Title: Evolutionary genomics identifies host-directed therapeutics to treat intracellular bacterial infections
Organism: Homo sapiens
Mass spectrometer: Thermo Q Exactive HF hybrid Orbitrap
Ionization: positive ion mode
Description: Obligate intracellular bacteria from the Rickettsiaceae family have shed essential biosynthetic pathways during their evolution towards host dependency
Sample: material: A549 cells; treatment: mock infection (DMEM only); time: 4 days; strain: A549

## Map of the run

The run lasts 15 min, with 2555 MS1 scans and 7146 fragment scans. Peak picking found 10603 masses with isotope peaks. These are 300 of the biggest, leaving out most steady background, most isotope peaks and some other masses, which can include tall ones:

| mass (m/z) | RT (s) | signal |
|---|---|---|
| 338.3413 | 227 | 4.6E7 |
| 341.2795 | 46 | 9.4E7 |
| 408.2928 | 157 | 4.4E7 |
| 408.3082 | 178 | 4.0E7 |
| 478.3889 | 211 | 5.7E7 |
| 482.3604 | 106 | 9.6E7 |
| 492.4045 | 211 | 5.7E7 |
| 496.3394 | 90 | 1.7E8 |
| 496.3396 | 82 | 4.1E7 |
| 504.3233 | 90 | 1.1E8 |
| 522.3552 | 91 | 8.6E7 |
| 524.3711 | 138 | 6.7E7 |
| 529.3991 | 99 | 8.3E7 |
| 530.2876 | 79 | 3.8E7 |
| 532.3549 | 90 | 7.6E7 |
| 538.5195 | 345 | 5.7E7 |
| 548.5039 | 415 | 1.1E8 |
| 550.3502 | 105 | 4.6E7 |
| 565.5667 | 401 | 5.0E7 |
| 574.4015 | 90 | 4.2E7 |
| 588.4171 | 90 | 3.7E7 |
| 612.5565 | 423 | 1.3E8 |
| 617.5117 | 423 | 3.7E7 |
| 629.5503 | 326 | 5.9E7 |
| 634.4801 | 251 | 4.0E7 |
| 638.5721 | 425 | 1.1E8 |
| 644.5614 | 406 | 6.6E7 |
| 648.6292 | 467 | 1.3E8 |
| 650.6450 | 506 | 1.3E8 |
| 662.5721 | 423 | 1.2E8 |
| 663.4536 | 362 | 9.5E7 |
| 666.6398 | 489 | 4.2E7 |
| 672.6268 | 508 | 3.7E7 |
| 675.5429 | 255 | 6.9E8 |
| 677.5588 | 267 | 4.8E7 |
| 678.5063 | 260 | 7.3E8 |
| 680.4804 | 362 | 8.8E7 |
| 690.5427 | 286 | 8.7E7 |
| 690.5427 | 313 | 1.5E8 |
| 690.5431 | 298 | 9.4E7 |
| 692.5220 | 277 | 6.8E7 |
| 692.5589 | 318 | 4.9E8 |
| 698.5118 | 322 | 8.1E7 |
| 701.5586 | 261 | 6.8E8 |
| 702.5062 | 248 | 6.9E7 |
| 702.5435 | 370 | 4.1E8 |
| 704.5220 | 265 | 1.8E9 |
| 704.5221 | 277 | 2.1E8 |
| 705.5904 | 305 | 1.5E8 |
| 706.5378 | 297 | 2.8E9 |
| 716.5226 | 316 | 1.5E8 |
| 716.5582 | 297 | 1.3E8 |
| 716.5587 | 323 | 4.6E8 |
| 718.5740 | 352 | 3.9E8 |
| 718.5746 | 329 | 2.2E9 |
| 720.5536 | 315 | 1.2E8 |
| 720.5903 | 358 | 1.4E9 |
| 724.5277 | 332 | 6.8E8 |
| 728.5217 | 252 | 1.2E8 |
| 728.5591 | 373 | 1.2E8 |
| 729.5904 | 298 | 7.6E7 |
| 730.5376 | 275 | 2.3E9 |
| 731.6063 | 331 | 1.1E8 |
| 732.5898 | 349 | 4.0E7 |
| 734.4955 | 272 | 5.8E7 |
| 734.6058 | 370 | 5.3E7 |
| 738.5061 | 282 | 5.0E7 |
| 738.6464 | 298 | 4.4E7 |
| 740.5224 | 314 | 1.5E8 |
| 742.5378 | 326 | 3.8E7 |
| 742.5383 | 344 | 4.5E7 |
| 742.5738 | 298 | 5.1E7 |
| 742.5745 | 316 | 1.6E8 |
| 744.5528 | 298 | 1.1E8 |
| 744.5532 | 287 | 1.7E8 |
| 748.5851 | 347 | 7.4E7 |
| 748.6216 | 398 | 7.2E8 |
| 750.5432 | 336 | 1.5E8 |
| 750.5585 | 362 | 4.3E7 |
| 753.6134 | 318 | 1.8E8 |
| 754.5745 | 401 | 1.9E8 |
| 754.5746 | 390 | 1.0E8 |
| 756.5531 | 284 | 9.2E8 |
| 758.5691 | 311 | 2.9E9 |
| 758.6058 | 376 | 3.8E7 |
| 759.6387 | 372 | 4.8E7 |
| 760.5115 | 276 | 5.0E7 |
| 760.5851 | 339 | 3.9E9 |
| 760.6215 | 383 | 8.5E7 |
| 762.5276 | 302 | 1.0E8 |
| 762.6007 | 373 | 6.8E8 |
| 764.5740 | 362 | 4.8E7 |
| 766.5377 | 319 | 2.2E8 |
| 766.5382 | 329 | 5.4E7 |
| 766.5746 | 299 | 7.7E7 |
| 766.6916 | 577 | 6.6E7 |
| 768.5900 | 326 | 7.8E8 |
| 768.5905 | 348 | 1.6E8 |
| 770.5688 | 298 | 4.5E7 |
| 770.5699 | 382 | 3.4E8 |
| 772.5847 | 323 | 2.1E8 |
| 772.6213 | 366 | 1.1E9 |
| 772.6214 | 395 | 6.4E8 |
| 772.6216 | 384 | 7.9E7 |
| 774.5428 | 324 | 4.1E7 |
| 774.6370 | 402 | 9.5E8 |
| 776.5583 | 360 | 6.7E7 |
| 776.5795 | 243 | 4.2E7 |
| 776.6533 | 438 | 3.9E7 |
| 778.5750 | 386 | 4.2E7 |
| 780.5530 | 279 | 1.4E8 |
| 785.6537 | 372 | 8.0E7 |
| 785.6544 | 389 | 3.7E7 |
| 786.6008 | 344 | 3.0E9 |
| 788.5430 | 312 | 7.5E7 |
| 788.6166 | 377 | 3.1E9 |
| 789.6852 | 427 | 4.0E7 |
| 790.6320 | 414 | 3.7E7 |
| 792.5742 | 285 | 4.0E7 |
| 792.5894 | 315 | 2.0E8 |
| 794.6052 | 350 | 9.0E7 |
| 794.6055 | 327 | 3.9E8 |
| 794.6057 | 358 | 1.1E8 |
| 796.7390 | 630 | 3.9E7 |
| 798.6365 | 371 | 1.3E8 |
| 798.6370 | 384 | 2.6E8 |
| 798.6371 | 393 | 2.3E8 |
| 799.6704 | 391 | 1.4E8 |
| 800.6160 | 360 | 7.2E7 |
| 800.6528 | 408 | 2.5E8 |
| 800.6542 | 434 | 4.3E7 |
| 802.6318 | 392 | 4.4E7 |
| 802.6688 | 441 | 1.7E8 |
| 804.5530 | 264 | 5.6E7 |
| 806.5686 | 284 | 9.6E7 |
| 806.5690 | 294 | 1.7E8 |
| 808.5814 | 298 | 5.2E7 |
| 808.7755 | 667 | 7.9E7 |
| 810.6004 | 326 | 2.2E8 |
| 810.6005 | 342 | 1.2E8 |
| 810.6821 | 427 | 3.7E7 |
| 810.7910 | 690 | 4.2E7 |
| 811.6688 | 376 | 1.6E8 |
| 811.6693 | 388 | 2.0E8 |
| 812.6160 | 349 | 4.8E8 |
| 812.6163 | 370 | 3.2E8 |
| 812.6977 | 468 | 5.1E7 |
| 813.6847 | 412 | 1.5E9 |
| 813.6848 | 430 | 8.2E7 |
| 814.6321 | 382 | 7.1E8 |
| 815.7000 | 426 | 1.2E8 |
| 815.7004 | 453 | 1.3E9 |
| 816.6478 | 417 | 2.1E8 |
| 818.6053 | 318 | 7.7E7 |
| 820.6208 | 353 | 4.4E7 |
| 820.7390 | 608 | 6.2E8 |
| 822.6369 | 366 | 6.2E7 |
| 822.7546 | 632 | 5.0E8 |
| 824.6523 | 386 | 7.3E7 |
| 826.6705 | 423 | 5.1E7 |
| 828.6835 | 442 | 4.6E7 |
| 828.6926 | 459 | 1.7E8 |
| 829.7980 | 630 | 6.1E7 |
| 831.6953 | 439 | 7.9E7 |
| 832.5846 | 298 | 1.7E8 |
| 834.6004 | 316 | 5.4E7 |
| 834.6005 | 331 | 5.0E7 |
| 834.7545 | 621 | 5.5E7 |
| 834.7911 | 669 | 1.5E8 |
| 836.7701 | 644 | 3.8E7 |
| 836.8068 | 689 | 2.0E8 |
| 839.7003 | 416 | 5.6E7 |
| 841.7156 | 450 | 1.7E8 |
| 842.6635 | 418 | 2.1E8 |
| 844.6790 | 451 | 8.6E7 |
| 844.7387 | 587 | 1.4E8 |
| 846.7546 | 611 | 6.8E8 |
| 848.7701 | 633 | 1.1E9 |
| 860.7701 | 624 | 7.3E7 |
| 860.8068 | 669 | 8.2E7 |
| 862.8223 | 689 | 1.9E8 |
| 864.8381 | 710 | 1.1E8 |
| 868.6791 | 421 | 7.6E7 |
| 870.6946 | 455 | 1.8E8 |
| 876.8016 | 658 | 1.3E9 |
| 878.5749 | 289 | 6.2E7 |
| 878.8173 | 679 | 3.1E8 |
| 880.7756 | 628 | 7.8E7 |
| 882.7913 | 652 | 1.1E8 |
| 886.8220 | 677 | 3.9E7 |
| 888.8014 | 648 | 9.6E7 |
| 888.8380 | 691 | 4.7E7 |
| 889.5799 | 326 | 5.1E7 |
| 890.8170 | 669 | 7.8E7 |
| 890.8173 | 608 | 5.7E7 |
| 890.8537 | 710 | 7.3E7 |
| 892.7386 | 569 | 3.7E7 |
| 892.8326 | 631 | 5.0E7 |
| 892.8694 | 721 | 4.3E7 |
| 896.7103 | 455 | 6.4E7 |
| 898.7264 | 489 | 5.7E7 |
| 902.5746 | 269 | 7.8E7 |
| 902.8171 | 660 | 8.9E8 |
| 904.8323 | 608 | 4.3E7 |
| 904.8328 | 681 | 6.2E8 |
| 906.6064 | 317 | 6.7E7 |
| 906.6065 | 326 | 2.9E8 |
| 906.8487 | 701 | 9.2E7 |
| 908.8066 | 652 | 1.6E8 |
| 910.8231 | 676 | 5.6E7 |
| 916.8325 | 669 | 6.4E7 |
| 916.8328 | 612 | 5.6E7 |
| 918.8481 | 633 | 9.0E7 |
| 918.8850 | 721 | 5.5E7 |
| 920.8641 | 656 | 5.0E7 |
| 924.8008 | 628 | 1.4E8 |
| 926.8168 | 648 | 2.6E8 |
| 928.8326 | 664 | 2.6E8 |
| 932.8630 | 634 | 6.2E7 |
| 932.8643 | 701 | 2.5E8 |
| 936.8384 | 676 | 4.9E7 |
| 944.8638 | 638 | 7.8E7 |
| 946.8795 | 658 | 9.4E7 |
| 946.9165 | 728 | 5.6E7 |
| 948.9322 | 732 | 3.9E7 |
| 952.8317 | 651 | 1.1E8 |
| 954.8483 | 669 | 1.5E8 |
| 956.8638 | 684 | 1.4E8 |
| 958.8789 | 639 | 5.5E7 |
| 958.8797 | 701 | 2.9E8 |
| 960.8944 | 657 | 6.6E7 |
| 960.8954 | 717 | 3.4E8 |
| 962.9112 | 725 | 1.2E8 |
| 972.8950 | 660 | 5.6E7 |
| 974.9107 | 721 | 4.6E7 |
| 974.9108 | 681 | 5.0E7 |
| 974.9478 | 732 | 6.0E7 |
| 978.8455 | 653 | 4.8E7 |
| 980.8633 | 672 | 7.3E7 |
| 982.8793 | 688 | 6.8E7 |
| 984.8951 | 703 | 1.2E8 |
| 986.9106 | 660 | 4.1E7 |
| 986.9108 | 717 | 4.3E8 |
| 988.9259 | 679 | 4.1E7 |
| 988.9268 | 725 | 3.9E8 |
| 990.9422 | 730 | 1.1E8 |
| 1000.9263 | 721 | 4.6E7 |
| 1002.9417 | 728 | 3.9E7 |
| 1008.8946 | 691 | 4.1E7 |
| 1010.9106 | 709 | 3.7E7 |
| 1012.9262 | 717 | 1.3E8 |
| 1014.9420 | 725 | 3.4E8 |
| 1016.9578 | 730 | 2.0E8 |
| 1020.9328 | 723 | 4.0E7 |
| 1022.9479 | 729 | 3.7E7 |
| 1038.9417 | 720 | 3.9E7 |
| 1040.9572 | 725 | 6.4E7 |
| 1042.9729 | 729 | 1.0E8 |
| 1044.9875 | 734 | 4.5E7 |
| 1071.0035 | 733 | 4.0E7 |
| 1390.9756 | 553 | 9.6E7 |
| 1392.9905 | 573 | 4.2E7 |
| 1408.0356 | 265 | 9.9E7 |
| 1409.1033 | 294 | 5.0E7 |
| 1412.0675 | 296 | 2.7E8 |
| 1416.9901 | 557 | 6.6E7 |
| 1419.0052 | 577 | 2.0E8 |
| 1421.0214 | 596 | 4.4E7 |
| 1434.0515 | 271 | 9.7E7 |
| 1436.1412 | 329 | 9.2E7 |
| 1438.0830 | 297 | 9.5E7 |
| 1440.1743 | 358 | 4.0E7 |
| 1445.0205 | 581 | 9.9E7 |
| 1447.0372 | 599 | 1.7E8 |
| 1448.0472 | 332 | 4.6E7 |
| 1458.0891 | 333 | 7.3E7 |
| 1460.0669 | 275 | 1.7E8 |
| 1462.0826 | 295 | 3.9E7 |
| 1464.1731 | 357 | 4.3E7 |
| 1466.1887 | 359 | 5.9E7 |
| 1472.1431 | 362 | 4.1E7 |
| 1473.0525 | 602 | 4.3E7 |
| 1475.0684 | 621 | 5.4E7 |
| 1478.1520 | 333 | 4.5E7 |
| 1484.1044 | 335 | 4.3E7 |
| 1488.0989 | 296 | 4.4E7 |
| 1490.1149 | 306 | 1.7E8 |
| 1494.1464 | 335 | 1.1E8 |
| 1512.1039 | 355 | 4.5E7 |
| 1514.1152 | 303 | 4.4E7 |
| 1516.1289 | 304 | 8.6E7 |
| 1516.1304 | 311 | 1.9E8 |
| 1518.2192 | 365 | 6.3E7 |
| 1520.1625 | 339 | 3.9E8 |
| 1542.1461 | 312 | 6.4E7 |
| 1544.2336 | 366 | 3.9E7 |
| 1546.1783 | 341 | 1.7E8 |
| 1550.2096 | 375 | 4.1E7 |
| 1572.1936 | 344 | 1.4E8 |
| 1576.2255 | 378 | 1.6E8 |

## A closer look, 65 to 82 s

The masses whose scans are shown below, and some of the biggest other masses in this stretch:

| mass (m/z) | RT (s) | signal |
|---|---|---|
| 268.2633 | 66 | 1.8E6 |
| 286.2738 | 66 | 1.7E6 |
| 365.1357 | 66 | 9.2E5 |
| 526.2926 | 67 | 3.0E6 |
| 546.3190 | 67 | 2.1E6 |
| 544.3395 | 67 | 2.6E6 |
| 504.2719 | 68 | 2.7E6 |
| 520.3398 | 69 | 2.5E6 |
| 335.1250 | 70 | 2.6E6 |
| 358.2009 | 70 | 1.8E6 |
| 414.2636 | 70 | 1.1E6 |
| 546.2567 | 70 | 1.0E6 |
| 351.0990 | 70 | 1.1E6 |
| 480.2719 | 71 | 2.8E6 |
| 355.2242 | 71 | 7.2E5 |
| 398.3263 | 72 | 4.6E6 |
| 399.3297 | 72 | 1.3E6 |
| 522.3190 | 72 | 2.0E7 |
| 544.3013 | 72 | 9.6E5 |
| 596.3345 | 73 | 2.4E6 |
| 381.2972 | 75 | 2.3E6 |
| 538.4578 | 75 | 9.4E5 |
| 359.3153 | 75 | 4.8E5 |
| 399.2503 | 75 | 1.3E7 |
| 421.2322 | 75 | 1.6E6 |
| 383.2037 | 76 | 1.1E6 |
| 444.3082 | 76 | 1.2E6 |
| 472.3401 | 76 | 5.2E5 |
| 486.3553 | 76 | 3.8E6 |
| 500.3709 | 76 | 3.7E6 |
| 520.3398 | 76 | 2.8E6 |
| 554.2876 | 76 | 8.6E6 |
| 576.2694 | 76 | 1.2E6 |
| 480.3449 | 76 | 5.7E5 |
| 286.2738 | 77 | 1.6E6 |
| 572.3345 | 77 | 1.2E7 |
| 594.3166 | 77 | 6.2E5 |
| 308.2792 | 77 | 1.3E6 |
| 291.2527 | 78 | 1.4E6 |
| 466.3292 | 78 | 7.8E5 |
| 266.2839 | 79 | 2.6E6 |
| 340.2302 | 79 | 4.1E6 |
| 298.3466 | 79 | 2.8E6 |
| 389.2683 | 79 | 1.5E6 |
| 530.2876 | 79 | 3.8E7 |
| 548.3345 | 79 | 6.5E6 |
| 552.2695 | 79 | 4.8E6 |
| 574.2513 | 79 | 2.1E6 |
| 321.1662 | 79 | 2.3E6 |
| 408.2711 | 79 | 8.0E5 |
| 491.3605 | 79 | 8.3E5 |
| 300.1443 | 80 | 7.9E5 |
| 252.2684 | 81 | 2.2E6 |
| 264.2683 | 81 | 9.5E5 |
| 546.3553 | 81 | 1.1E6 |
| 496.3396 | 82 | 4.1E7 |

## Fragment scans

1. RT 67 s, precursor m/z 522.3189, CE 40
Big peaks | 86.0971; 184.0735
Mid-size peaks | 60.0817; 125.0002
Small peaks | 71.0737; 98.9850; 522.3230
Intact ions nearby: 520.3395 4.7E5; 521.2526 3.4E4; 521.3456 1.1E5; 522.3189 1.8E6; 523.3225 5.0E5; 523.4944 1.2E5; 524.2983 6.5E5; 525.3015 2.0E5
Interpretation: Lipid PC 17:1 (C25H49NO8P, [M]+); chains and positions are not fixed.
Peak assignments:
- 60.0817: C3H10N+
- 86.0971: C5H12N+
- 125.0002: C2H6O4P+
- 184.0735: C5H15NO4P+
- 522.3230: C25H49NO8P+ (precursor)

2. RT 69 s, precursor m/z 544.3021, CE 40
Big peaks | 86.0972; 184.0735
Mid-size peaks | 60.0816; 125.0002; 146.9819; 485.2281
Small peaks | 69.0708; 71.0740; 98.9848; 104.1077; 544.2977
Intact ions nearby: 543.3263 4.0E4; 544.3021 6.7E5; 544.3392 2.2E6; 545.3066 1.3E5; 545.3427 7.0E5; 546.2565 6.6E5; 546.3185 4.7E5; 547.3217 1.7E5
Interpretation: The ion is C25H48NNaO8P+. This ion alone may not settle the call.
Peak assignments:
- 60.0816: C3H10N+
- 86.0972: C5H12N+
- 146.9819: C2H5NaO4P+

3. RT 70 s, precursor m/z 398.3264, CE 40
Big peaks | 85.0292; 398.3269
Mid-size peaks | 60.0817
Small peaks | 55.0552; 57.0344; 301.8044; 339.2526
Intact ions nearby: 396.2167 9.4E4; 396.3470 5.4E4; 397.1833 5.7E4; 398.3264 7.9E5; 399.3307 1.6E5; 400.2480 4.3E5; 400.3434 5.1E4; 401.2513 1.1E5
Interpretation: The ion is C23H44NO4+. Likely class: Fatty Acyls.
Peak assignments:
- 60.0817: C3H10N+
- 85.0292: C4H5O2+
- 398.3269: C23H44NO4+ (precursor)

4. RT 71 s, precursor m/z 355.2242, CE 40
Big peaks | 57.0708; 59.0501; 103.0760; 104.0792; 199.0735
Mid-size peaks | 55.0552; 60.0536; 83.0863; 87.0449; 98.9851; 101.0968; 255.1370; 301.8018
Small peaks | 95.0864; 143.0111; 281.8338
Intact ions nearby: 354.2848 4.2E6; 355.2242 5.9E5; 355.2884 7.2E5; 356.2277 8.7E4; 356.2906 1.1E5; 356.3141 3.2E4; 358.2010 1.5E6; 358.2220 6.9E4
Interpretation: C16H36O6P+; most likely C16H35O6P as [M+H]+. No structure assigned.
Possible structures for C16H35O6P [M+H]+ (probability):
- CCCCOCCOP(=O)(OCCCC)OCCOCCCC (in silico), p=0.17
- bis(2-hexoxyethyl) hydrogen phosphate, CCCCCCOCCOP(=O)(O)OCCOCCCCCC, p=0.04
- none of these, p=0.79
Peak assignments:
- 55.0552: C4H7+
- 57.0708: C4H9+
- 59.0501: C3H7O+
- 83.0863: C6H11+
- 87.0449: C4H7O2+
- 95.0864: C7H11+
- 98.9851: H4O4P+
- 101.0968: C6H13O+
- 103.0760: C5H11O2+
- 143.0111: C2H8O5P+
- 199.0735: C6H16O5P+
- 255.1370: C10H24O5P+

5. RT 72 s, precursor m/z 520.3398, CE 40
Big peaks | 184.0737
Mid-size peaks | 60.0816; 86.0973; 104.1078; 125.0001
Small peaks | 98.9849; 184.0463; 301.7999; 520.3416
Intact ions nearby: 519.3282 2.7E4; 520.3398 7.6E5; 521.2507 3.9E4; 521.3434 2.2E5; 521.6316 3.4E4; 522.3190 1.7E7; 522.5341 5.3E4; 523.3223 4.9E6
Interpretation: Fragments are those of a lysophosphatidylcholine. Mass fits LPC 18:2, C26H50NO7P, as [M+H]+.
Peak assignments:
- 60.0816: C3H10N+
- 86.0973: C5H12N+
- 104.1078: C5H14NO+
- 125.0001: C2H6O4P+
- 184.0737: C5H15NO4P+
- 520.3416: C26H51NO7P+ (precursor)

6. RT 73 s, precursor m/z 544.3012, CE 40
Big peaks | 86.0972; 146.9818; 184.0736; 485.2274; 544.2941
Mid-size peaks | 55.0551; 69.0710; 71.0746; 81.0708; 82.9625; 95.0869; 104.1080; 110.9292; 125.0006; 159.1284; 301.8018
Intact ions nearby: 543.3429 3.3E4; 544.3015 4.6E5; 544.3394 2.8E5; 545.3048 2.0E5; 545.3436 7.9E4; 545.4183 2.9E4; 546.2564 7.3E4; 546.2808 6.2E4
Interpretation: The ion is C25H48NNaO8P+. This ion alone may not settle the call.
Peak assignments:
- 55.0551: C4H7+
- 69.0710: C5H9+
- 81.0708: C6H9+
- 86.0972: C5H12N+
- 95.0869: C7H11+
- 104.1080: C5H14NO+
- 146.9818: C2H5NaO4P+

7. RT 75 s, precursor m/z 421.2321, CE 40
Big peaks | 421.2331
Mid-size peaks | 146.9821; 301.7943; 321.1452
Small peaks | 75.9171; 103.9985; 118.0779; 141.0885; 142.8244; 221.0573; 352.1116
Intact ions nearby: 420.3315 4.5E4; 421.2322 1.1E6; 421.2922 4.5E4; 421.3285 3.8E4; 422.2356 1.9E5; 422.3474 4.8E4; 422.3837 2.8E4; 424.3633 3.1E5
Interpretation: [M+Na]+ of C18H39O7P; probably Tri(butoxyethyl)phosphate, CCCCOCCOP(=O)(OCCOCCCC)OCCOCCCC or a near isomer. Likely class: Organic phosphoric acids and derivatives.
Possible structures for C18H39O7P [M+Na]+ (probability):
- Tri(butoxyethyl)phosphate, CCCCOCCOP(=O)(OCCOCCCC)OCCOCCCC, p=0.49
- tris[2-(2-methylpropoxy)ethyl] phosphate, CC(C)COCCOP(=O)(OCCOCC(C)C)OCCOCC(C)C, p=0.24
- tris[2-[(2-methylpropan-2-yl)oxy]ethyl] phosphate, CC(C)(C)OCCOP(=O)(OCCOC(C)(C)C)OCCOC(C)(C)C, p=0.05
- none of these, p=0.22
Peak assignments:
- 118.0779: C9H10+•
- 141.0885: C6H14NaO2+
- 146.9821: C2H5NaO4P+
- 321.1452: C12H27NaO6P+
- 421.2331: C18H39NaO7P+ (precursor)

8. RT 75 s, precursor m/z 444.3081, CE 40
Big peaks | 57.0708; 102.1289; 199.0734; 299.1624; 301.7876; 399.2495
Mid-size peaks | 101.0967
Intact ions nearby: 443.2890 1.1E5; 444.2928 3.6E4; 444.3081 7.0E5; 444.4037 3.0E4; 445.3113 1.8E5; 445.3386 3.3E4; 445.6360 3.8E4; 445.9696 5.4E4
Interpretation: Best ion formula, uncertain: C20H47NO7P+.

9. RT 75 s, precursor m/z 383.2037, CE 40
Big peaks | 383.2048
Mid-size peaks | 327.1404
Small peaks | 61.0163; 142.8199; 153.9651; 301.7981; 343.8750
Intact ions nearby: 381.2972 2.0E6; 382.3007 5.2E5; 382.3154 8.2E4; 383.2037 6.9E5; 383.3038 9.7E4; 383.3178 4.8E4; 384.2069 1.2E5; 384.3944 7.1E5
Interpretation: Best ion formula, uncertain: C18H32NaO7+.

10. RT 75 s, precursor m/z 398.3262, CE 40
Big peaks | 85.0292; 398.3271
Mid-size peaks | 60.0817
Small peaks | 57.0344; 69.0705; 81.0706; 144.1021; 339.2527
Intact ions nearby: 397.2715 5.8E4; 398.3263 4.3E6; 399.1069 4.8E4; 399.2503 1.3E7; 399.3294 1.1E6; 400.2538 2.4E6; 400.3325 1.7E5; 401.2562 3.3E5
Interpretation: Level 3: CAR 16:1 | C23H43NO4 | [M+H]+.
Peak assignments:
- 60.0817: C3H10N+
- 85.0292: C4H5O2+
- 398.3271: C23H44NO4+ (precursor)

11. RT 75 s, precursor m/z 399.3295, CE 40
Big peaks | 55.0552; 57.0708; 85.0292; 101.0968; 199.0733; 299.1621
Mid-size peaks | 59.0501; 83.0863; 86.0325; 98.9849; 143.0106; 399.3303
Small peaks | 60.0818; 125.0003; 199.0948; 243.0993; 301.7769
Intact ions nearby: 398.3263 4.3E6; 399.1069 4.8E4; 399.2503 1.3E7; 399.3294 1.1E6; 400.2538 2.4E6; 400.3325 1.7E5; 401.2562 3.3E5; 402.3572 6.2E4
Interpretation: The ion is C23H44NO4+. Likely class: Fatty Acyls. What was isolated is the M+1 isotope of that ion. The spectrum may be mixed.

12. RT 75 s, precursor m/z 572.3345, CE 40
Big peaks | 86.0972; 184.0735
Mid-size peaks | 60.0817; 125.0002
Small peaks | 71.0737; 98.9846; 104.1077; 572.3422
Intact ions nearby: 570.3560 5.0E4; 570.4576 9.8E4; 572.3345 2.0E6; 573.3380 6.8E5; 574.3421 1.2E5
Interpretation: Best ion formula, uncertain: C29H51NO8P+.
Peak assignments:
- 60.0817: C3H10N+
- 86.0972: C5H12N+
- 125.0002: C2H6O4P+
- 184.0735: C5H15NO4P+
- 572.3422: C29H51NO8P+ (precursor)

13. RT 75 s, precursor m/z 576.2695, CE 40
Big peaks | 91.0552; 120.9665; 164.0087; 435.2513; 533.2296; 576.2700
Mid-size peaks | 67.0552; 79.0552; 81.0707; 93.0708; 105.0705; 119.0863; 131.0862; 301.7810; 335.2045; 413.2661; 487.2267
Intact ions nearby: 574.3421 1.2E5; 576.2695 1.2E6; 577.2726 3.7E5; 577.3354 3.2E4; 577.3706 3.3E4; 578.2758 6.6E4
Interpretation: Small ions: 131.0862 C10H11+, 119.0863 C9H11+, 105.0705 C8H9+, 93.0708 C7H9+, 91.0552 C7H7+, 81.0707 C6H9+, 79.0552 C6H7+, 67.0552 C5H7+. Possible markers: 91.0552 (benzyl or tropylium).

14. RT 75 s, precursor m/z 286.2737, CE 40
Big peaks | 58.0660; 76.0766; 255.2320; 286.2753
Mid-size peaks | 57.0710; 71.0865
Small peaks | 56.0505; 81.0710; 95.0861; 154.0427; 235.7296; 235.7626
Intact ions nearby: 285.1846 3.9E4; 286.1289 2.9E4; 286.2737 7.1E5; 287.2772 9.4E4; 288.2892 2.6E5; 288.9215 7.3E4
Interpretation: Tentatively N-(2-hydroxypropyl)tetradecanamide, CCCCCCCCCCCCCC(=O)NCC(C)O or a related isomer (C17H35NO2, [M+H]+). Likely class: Fatty Acyls.
Peak assignments:
- 57.0710: C4H9+
- 58.0660: C3H8N+
- 71.0865: C5H11+
- 76.0766: C3H10NO+
- 286.2753: C17H36NO2+ (precursor)

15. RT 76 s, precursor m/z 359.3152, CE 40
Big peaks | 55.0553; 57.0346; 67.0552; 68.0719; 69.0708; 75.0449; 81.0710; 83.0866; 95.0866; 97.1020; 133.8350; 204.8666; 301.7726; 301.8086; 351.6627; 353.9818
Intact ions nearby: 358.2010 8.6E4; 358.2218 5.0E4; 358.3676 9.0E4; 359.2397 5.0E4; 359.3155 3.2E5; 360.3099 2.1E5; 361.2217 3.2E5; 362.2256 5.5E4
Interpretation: The ion is C21H43O4+.
Peak assignments:
- 55.0553: C4H7+
- 57.0346: C3H5O+
- 67.0552: C5H7+
- 69.0708: C5H9+
- 75.0449: C3H7O2+
- 81.0710: C6H9+
- 83.0866: C6H11+
- 95.0866: C7H11+
- 97.1020: C7H13+

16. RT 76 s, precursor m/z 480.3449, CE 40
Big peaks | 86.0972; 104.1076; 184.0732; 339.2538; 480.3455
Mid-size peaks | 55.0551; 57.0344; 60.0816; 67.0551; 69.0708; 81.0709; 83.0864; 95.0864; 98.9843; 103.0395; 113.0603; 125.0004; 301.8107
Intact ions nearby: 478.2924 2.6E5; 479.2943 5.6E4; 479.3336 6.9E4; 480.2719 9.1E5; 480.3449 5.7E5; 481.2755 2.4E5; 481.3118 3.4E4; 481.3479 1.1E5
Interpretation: C24H51NO6P+; most likely C24H50NO6P as [M+H]+. No structure assigned. Likely class: Glycerophospholipids.
Peak assignments:
- 55.0551: C4H7+
- 57.0344: C3H5O+
- 60.0816: C3H10N+
- 67.0551: C5H7+
- 69.0708: C5H9+
- 81.0709: C6H9+
- 83.0864: C6H11+
- 86.0972: C5H12N+
- 95.0864: C7H11+
- 98.9843: H4O4P+
- 103.0395: C4H7O3+
- 104.1076: C5H14NO+
- 113.0603: C6H9O2+
- 125.0004: C2H6O4P+
- 480.3455: C24H51NO6P+ (precursor)

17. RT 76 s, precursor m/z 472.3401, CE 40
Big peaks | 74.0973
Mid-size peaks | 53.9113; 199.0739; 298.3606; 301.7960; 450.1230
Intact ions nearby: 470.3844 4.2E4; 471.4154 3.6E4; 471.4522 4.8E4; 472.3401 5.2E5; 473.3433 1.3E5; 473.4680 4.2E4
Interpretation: Small ions: 74.0973 C4H12N+. Candidate ion formulas, none certain: C22H51NO7P+ 0.09.

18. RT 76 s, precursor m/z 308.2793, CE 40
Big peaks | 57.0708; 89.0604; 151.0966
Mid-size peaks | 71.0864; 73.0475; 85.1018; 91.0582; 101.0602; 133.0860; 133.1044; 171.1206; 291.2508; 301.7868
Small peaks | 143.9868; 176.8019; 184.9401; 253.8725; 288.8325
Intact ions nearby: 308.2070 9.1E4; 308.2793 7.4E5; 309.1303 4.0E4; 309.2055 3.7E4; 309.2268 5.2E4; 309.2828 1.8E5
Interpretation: C16H38NO4+; most likely C16H34O4 as [M+NH4]+. No structure assigned. Likely class: Organooxygen compounds.
Possible structures for C16H34O4 [M+NH4]+ (probability):
- 2-[2-(2-decoxyethoxy)ethoxy]ethanol, CCCCCCCCCCOCCOCCOCCO, p=0.49
- 2-[2-[2-(8-methylnonoxy)ethoxy]ethoxy]ethanol, CC(C)CCCCCCCOCCOCCOCCO, p=0.14
- 2-[2-[2-(3-methylnonoxy)ethoxy]ethoxy]ethanol, CCCCCCC(C)CCOCCOCCOCCO, p=0.06
- 2-[2-[2-(7-methylnonoxy)ethoxy]ethoxy]ethanol, CCC(C)CCCCCCOCCOCCOCCO, p=0.04
- none of these, p=0.27
Peak assignments:
- 57.0708: C4H9+
- 71.0864: C5H11+
- 85.1018: C6H13+
- 101.0602: C5H9O2+
- 151.0966: C6H15O4+

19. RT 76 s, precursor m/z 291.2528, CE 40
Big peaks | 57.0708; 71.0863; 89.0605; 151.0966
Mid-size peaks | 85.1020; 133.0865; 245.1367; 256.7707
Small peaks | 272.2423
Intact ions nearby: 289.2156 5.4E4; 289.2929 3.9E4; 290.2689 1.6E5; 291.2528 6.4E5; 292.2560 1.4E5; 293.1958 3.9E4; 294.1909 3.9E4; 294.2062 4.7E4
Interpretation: Comes out with scan 18, and the two masses fit one molecule, C16H34O4, as [M+NH4]+ there and [M+H]+ here. [M+H]+ of C16H34O4; probably 2-[2-(2-decoxyethoxy)ethoxy]ethanol, CCCCCCCCCCOCCOCCOCCO or a near isomer. Likely class: Organooxygen compounds.
Peak assignments:
- 57.0708: C4H9+
- 71.0863: C5H11+
- 85.1020: C6H13+
- 151.0966: C6H15O4+

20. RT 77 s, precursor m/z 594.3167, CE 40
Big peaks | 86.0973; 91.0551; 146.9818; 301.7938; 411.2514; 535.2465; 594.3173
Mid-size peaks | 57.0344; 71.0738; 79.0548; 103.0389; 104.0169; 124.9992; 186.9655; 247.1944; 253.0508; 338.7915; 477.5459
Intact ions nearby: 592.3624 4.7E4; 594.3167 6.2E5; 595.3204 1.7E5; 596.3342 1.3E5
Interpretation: Best ion formula, uncertain: C29H50NNaO8P+.
Peak assignments:
- 57.0344: C3H5O+
- 79.0548: C6H7+
- 86.0973: C5H12N+
- 91.0551: C7H7+
- 103.0389: C4H7O3+
- 146.9818: C2H5NaO4P+
- 186.9655: C2H4O8P+
- 247.1944: C16H25NO+•
- 253.0508: C15H9O4+
- 535.2465: C26H41NaO8P+
- 594.3173: C29H50NNaO8P+ (precursor)

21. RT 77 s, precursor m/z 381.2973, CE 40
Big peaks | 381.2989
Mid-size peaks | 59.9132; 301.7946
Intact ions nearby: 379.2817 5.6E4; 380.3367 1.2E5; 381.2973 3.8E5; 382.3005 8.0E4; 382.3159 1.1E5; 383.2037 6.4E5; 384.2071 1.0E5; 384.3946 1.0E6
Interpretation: The ion is C21H42NaO4+. This ion alone may not settle the call.

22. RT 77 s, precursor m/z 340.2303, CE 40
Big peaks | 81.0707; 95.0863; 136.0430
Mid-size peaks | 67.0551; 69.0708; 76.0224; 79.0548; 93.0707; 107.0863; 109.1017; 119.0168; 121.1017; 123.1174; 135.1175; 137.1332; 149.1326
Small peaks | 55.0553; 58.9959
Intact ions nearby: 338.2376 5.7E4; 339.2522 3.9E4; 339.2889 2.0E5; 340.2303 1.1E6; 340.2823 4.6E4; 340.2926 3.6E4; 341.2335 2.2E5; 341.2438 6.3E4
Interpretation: [M+H]+ of C19H33NO2S, probably S-[(2E,6E)-farnesyl]-cysteine methyl ester, COC(=O)C(N)CSCC=C(C)CCC=C(C)CCC=C(C)C. Likely class: Prenol lipids.
Possible structures for C19H33NO2S [M+H]+ (probability):
- S-[(2E,6E)-farnesyl]-cysteine methyl ester, COC(=O)C(N)CSCC=C(C)CCC=C(C)CCC=C(C)C, p=0.77
- none of these, p=0.23
Peak assignments:
- 58.9959: C2H3S+
- 67.0551: C5H7+
- 69.0708: C5H9+ (piece *CC=C(C)C)
- 76.0224: C2H6NS+
- 79.0548: C6H7+
- 81.0707: C6H9+
- 93.0707: C7H9+
- 95.0863: C7H11+
- 107.0863: C8H11+
- 109.1017: C8H13+
- 119.0168: C4H7O2S+
- 121.1017: C9H13+
- 123.1174: C9H15+ (piece *C=C(C)CCC=C(C)C)
- 135.1175: C10H15+
- 136.0430: C4H10NO2S+ (piece *SCC(N)C(=O)OC)
- 137.1332: C10H17+ (piece *CC=C(C)CCC=C(C)C)
- 149.1326: C11H17+

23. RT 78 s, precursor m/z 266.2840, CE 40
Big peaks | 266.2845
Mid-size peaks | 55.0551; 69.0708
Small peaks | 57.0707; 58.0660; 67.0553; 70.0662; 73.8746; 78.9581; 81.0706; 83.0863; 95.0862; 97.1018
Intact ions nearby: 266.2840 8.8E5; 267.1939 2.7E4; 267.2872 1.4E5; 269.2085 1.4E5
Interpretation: The ion is C18H36N+. May be an in-source fragment.
Peak assignments:
- 55.0551: C4H7+
- 57.0707: C4H9+
- 58.0660: C3H8N+
- 67.0553: C5H7+
- 69.0708: C5H9+
- 70.0662: C4H8N+
- 81.0706: C6H9+
- 83.0863: C6H11+
- 95.0862: C7H11+
- 97.1018: C7H13+
- 266.2845: C18H36N+ (precursor)

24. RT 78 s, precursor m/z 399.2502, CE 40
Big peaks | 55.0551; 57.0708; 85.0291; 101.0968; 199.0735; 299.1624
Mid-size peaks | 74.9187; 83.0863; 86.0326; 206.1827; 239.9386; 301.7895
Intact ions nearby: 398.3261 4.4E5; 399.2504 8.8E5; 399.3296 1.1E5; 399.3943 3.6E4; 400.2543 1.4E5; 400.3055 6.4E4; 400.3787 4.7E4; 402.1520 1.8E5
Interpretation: Appears at about the same time as scan 7, and the two masses fit one molecule, C18H39O7P, as [M+Na]+ there and [M+H]+ here. [M+H]+ of C18H39O7P. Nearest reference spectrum Tri(butoxyethyl)phosphate, CCCCOCCOP(=O)(OCCOCCCC)OCCOCCCC; the fit is partial, so an isomer is as likely. Compound class: Organic acids and derivatives > Organic phosphoric acids and derivatives.
Peak assignments:
- 55.0551: C4H7+
- 57.0708: C4H9+
- 83.0863: C6H11+
- 101.0968: C6H13O+
- 199.0735: C6H16O5P+

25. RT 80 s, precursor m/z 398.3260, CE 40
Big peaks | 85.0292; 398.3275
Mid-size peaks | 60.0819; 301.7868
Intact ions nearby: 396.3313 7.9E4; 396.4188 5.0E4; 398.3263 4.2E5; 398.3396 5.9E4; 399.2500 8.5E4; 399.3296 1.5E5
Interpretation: The ion is C23H44NO4+. Likely class: Fatty Acyls.
Peak assignments:
- 60.0819: C3H10N+
- 85.0292: C4H5O2+
- 398.3275: C23H44NO4+ (precursor)

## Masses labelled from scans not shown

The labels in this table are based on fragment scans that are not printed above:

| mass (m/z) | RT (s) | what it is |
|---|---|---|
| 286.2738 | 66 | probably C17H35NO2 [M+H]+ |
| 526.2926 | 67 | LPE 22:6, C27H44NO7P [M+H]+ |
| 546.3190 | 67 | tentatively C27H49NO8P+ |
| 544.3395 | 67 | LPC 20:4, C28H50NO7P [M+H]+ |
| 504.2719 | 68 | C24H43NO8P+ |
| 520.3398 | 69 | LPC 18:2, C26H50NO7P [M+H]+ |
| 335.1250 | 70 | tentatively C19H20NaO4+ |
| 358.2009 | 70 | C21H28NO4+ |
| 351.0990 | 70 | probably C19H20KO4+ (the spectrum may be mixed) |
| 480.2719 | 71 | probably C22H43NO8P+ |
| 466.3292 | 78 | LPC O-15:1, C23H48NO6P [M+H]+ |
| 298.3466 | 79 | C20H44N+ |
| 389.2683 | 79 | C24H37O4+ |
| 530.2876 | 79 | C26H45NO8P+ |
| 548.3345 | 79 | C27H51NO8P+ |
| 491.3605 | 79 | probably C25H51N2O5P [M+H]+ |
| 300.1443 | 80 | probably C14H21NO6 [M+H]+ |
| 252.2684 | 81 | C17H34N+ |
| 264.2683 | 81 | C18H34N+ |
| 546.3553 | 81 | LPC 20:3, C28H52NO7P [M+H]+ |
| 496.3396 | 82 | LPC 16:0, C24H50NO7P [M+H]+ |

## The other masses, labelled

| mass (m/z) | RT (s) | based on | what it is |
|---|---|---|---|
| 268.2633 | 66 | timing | probably [M+H-H2O]+ of the molecule that gives 286.2738 (C17H35NO2) |
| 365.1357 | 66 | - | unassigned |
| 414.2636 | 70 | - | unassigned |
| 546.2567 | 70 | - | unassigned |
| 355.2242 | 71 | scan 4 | probably C16H35O6P [M+H]+ |
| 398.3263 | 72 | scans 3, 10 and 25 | CAR 16:1, C23H43NO4 [M+H]+ |
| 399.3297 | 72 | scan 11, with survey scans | probably an isotope peak of 398.3263 |
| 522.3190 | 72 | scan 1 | PC 17:1, C25H49NO8P [M]+ |
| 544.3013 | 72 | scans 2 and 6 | probably C25H48NNaO8P+ |
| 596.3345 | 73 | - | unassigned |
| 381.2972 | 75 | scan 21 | probably C21H42NaO4+ |
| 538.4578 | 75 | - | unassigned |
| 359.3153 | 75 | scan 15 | C21H43O4+ |
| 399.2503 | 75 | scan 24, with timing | probably [M+H]+ of the molecule that gives 421.2322 (likely Tri(butoxyethyl)phosphate or an isomer), usually a lab contaminant |
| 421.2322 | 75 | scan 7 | likely Tri(butoxyethyl)phosphate or an isomer, C18H39O7P [M+Na]+, usually a lab contaminant |
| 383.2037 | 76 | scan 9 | tentatively C18H32NaO7+ |
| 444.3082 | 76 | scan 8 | tentatively C20H47NO7P+ |
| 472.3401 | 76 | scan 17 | unassigned |
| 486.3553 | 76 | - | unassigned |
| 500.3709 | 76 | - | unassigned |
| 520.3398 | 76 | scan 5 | LPC 18:2, C26H50NO7P [M+H]+ |
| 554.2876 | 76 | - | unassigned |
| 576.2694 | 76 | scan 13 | unassigned |
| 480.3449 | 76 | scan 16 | probably C24H50NO6P [M+H]+ |
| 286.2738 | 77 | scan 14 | tentatively N-(2-hydroxypropyl)tetradecanamide or an isomer, C17H35NO2 [M+H]+, usually a lab contaminant |
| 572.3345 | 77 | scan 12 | tentatively C29H51NO8P+ |
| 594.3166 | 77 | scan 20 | tentatively C29H50NNaO8P+ |
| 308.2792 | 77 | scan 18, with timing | probably [M+NH4]+ of the molecule that gives 291.2527 (likely 2-[2-(2-decoxyethoxy)ethoxy]ethanol or an isomer), usually a lab contaminant |
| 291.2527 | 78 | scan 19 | likely 2-[2-(2-decoxyethoxy)ethoxy]ethanol or an isomer, C16H34O4 [M+H]+, usually a lab contaminant |
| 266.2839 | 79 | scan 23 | C18H36N+ |
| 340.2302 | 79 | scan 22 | likely S-[(2E,6E)-farnesyl]-cysteine methyl ester, C19H33NO2S [M+H]+ |
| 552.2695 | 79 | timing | probably [M+Na]+ of the molecule that gives 530.2876 (C26H44NO8P) |
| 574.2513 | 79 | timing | probably [M+2Na-H]+ of the molecule that gives 530.2876 (C26H44NO8P) |
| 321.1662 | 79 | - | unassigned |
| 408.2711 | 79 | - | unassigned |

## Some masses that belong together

- At 66 s, 2 masses probably come from one molecule, C17H35NO2: 286.2738 [M+H]+ and 268.2633 [M+H-H2O]+.
- At 75 s, 2 masses probably come from one molecule, likely Tri(butoxyethyl)phosphate or an isomer (C18H39O7P), usually a lab contaminant: 421.2322 [M+Na]+ and 399.2503 [M+H]+.
- At 78 s, 2 masses probably come from one molecule, likely 2-[2-(2-decoxyethoxy)ethoxy]ethanol or an isomer (C16H34O4), usually a lab contaminant: 291.2527 [M+H]+ and 308.2792 [M+NH4]+.
- At 79 s, 3 masses probably come from one molecule, C26H44NO8P: 530.2876 [M+H]+, 552.2695 [M+Na]+ and 574.2513 [M+2Na-H]+.